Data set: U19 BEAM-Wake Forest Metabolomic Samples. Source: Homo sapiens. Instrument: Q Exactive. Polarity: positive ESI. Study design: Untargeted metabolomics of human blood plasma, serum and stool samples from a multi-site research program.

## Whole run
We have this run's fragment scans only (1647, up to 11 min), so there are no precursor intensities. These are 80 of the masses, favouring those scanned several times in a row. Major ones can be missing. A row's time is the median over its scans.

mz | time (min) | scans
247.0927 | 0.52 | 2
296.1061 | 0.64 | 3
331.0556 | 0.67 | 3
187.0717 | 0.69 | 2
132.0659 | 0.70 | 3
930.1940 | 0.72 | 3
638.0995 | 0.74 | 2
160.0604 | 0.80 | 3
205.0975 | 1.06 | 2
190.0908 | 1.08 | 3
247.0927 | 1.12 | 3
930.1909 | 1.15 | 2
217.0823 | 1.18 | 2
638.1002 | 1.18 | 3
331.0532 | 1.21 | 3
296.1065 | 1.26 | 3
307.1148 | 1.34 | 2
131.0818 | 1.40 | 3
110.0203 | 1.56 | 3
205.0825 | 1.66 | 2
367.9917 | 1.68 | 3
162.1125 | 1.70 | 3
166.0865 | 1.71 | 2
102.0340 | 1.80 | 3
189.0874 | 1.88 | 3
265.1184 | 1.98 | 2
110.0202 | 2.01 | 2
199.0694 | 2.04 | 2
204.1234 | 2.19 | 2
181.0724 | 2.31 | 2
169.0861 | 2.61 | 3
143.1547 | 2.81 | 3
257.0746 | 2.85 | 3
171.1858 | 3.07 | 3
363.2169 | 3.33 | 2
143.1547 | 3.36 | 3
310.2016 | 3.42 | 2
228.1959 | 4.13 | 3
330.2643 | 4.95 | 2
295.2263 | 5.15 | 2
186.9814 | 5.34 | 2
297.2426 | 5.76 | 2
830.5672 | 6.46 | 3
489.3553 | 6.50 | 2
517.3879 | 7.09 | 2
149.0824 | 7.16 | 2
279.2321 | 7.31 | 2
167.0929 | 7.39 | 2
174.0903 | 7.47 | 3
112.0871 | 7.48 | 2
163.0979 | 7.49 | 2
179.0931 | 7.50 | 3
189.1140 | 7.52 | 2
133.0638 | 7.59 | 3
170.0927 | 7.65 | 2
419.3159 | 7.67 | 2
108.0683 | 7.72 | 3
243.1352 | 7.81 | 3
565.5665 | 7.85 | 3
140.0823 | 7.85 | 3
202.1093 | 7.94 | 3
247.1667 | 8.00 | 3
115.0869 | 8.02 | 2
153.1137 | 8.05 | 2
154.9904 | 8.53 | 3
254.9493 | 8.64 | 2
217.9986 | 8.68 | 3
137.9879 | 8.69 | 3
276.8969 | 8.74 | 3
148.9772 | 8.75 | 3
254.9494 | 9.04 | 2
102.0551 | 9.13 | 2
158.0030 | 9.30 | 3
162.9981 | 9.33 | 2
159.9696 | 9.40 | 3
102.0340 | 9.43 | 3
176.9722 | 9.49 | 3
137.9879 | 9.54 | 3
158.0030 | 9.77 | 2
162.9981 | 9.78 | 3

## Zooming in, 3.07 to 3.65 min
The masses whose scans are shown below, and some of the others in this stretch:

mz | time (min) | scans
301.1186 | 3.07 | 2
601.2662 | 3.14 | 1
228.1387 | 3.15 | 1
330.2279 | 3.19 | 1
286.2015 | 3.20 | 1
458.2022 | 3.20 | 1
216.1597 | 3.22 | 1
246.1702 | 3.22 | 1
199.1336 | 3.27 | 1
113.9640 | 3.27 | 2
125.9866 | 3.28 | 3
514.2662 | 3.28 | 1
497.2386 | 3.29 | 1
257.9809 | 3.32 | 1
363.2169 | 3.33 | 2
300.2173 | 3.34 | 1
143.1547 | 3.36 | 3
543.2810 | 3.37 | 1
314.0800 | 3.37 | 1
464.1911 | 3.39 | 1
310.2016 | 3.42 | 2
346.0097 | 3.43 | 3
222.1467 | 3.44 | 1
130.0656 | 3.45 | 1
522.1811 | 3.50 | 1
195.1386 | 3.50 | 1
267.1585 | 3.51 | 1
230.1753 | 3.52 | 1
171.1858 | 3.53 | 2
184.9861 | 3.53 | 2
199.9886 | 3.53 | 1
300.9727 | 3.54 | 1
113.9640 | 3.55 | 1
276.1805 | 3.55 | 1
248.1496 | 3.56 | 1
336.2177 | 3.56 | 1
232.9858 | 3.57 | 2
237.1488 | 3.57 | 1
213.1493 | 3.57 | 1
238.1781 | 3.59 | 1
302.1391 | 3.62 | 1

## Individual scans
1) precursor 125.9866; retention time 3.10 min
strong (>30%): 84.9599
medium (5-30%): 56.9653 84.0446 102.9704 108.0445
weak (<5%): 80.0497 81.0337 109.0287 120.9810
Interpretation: Probably not a sample metabolite as such: calcium adduct ion, CaC3H4NO2+.

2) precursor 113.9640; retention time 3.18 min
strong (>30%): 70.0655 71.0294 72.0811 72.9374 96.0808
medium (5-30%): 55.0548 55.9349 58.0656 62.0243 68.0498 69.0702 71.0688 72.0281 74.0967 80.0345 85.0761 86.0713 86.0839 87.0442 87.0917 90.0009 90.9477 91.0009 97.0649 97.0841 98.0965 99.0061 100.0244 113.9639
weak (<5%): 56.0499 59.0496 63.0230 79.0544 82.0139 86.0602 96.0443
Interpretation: Probably not a sample metabolite as such: iron adduct ion, FeC2H4NO+. A better scan would help confirm this.

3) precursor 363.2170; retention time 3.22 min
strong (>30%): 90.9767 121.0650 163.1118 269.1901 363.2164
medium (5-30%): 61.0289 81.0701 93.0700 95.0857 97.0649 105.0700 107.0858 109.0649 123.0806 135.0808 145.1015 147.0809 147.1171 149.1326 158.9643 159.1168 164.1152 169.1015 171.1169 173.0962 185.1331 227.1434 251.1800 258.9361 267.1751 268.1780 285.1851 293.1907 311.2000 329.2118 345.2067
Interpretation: C21H31O5+; most likely C21H30O5 as [M+H]+. No structure assigned.
Ranked candidates for C21H30O5 [M+H]+: CC12CCC(=O)C=C1CCC1C2C(=O)CC2(C)C1CCC2(O)C(O)CO 0.16 | CC(=O)C1(OO)CCC2C3CCC4=CC(=O)CCC4(C)C3C(O)CC21C (in silico) 0.05 | CC12CCC(=O)C=C1CCC1C2C(O)CC2(C)C1CCC21OC1(O)CO 0.05 | something else 0.74
Fragment ions: 363.2164 = precursor | 345.2067 = C21H29O4+ (H2O lost) | 285.1851 = C19H25O2+ (C2H6O3 lost) | 269.1901 = C19H25O+ (C2H6O4 lost) | 267.1751 = C19H23O+ | 251.1800 = C19H23+ | 227.1434 = C16H19O+ (C5H12O4 lost) | 185.1331 = C14H17+ (C7H14O5 lost) | 173.0962 = C12H13O+ (C9H18O4 lost) | 171.1169 = C13H15+ (C8H16O5 lost) | 169.1015 = C13H13+ (C8H18O5 lost) | 163.1118 = C11H15O+ | 159.1168 = C12H15+ | 149.1326 = C11H17+ | 147.1171 = C11H15+ | 147.0809 = C10H11O+ | 145.1015 = C11H13+ | 135.0808 = C9H11O+ | 123.0806 = C8H11O+ | 121.0650 = C8H9O+ | 109.0649 = C7H9O+ | 107.0858 = C8H11+ | 105.0700 = C8H9+ | 97.0649 = C6H9O+ | 95.0857 = C7H11+ | 93.0700 = C7H9+ | 81.0701 = C6H9+ | 61.0289 = C2H5O2+

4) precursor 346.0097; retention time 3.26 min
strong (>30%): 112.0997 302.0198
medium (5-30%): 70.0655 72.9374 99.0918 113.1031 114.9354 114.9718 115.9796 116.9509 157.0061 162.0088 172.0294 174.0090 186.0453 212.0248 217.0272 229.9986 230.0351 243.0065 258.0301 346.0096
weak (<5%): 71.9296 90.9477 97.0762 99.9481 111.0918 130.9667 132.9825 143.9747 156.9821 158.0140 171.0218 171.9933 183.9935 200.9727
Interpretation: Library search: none. No confident formula. Mass differences fit CO2 to 302.0198. Fragments with one fitting formula: 99.0918 C5H11N2+, 70.0655 C4H8N+.

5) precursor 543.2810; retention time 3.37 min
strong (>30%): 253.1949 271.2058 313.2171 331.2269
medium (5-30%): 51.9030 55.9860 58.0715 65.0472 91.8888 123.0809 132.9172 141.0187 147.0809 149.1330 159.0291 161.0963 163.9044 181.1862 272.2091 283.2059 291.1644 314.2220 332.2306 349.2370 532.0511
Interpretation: C27H43O11+; most likely C27H42O11 as [M+H]+. No structure assigned.
Ranked candidates for C27H42O11 [M+H]+: Cortolone-3-glucuronide, CC12CC(OC3OC(C(=O)O)C(O)C(O)C3O)CCC1CCC1C2C(=O)CC2(C)C1CCC2(O)C(O)CO 0.49 | CC12CCC(OC3OC(C(=O)O)C(O)C(O)C3O)CC1CCC1C2C(=O)CC2(C)C1CCC2(O)C(O)CO 0.12 | something else 0.39
Fragment ions: 349.2370 = C21H33O4+ (C6H10O7 lost) | 331.2269 = C21H31O3+ | 313.2171 = C21H29O2+ | 283.2059 = C20H27O+ | 271.2058 = C19H27O+ | 253.1949 = C19H25+ | 161.0963 = C11H13O+ | 159.0291 = C6H7O5+ | 149.1330 = C11H17+ | 147.0809 = C10H11O+ | 141.0187 = C6H5O4+ | 123.0809 = C8H11O+

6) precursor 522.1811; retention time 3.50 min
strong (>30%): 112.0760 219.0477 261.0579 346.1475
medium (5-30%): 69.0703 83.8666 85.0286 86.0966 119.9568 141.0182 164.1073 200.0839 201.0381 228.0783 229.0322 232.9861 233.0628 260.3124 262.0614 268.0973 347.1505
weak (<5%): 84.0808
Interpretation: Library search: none. No confident formula. Fragments with one fitting formula: 164.1073 C10H14NO+, 141.0182 C6H5O4+, 112.0760 C6H10NO+, 86.0966 C5H12N+, 85.0286 C4H5O2+, 69.0703 C5H9+.

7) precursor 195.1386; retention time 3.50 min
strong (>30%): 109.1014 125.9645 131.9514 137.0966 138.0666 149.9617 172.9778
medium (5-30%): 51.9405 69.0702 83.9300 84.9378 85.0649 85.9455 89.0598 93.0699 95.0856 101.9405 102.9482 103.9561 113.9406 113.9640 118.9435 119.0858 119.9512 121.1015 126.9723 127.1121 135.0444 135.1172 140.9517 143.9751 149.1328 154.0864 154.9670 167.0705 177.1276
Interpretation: C12H19O2+; most likely C12H18O2 as [M+H]+. No structure assigned.

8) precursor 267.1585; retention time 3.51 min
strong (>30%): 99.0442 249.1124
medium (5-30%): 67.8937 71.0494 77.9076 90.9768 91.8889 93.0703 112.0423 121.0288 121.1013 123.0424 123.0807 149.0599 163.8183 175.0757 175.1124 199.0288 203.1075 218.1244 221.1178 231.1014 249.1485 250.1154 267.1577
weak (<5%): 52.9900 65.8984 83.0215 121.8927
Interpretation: Ion formula C15H23O4+; adduct and structure open. A better scan would help confirm this. Much of the strong signal is not assigned to this ion.

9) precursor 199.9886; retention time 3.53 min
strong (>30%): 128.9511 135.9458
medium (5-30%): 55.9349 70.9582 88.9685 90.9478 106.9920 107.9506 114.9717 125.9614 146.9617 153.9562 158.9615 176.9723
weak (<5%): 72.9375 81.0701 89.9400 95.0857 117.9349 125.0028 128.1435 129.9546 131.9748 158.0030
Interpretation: Reads as inorganic or metal-containing ion.

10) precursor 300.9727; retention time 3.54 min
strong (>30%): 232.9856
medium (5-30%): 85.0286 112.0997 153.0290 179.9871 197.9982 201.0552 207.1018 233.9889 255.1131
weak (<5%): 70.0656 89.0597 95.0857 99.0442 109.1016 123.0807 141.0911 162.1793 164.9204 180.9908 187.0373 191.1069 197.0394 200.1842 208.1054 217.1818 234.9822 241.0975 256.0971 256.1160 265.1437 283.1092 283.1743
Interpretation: Reads as inorganic or metal-containing ion. A better scan would help confirm this.

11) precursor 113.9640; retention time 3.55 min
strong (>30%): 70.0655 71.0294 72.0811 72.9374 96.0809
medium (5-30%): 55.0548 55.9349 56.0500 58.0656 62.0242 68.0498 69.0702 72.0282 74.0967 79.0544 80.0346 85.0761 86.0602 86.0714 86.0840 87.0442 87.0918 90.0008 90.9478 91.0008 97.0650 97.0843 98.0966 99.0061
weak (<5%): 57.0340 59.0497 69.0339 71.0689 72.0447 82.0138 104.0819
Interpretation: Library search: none. No confident formula.

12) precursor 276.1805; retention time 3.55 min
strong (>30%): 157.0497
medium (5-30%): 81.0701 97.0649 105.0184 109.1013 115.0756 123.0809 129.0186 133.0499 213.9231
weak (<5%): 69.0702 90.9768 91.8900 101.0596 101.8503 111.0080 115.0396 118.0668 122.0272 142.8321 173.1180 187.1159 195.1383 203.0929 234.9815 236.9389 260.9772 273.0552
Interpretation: Ion formula probably C13H26NO5+. A better scan would help confirm this. Much of the strong signal is not assigned to this ion.

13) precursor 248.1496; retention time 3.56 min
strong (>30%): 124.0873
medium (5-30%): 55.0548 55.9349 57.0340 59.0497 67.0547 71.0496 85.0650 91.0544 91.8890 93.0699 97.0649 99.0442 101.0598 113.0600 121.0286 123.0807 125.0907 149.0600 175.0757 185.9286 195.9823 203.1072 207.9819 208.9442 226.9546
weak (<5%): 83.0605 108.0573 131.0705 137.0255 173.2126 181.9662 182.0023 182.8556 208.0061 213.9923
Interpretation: Ion formula probably C11H22NO5+. A better scan would help confirm this.

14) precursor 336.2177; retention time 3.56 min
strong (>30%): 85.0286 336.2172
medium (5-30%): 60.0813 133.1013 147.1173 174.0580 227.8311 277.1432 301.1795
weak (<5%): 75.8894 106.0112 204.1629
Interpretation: Tentatively the lipid CAR 12:4 (C19H29NO4, [M+H]+).
Fragment ions: 336.2172 = precursor | 301.1795 = C19H25O3+ (H2O + NH3 lost) | 277.1432 = C16H21O4+ (C3H9N lost) | 147.1173 = C11H15+ (C8H15NO4 lost) | 133.1013 = C10H13+ | 85.0286 = C4H5O2+ | 60.0813 = C3H10N+

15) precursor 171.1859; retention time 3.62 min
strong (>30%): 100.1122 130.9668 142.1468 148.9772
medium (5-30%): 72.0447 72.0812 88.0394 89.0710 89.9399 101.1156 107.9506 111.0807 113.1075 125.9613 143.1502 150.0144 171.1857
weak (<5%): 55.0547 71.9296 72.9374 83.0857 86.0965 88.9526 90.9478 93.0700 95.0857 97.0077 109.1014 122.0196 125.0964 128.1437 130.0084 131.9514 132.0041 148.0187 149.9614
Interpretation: Ion formula C10H23N2+; adduct and structure open. A better scan would help confirm this. Much of the strong signal is not assigned to this ion.

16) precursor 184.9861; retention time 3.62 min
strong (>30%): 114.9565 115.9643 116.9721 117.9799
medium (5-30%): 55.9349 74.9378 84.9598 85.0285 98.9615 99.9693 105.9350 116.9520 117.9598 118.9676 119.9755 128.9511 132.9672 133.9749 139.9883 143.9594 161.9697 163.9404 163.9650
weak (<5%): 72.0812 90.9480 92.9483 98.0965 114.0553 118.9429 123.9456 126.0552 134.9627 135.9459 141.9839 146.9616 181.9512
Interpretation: Reads as inorganic or metal-containing ion.

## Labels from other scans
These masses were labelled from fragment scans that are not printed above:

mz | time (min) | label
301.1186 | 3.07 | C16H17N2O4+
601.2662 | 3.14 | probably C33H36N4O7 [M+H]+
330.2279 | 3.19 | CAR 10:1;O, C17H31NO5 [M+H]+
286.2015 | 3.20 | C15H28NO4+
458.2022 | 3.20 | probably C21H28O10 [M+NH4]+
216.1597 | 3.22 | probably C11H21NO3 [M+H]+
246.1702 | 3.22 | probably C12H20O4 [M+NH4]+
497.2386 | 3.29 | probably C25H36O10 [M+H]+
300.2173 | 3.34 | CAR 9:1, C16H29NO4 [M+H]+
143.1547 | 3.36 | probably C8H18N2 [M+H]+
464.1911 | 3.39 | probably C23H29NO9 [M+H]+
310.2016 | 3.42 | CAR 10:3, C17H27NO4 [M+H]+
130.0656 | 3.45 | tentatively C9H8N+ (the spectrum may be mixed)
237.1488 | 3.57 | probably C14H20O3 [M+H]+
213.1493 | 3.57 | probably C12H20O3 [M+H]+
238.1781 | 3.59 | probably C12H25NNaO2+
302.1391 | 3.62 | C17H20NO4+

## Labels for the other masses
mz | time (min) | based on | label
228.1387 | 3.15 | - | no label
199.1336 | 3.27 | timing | probably [M+H-NH3]+ of the molecule that gives 216.1597 (C11H21NO3)
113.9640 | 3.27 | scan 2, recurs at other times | probably an iron adduct ion (perhaps background, or a peak's tail)
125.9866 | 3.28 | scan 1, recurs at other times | probably a calcium adduct ion (perhaps background, or a peak's tail)
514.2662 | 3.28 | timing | probably [M+NH4]+ of the molecule that gives 497.2386 (C25H36O10)
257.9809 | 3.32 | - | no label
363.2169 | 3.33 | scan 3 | probably C21H30O5 [M+H]+
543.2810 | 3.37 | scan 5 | probably C27H42O11 [M+H]+
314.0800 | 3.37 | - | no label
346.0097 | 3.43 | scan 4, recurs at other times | no label (perhaps background, or a peak's tail)
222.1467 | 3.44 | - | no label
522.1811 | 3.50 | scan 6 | no label
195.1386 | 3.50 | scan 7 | probably C12H18O2 [M+H]+
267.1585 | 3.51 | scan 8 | probably C15H23O4+ (the spectrum may be mixed)
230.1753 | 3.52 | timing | probably [M+NH4]+ of the molecule that gives 213.1493 (C12H20O3)
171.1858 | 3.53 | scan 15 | probably C10H23N2+ (the spectrum may be mixed)
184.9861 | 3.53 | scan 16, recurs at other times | probably an inorganic or metal-containing ion (perhaps background, or a peak's tail)
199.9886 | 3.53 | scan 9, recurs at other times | probably an inorganic or metal-containing ion (perhaps background, or a peak's tail)
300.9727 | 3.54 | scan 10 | probably an inorganic or metal-containing ion
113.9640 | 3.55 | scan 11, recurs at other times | no label (perhaps background, or a peak's tail)
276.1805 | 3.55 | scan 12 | tentatively C13H26NO5+ (the spectrum may be mixed)
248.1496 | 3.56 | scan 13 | tentatively C11H22NO5+
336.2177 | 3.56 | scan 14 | tentatively CAR 12:4, C19H29NO4 [M+H]+
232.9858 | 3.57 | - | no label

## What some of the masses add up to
- At 3.22 min, 2 masses probably come from one molecule, C11H21NO3: 216.1597 [M+H]+ and 199.1336 [M+H-NH3]+.
- At 3.29 min, 2 masses probably come from one molecule, C25H36O10: 497.2386 [M+H]+ and 514.2662 [M+NH4]+.
- At 3.57 min, 2 masses probably come from one molecule, C12H20O3: 213.1493 [M+H]+ and 230.1753 [M+NH4]+.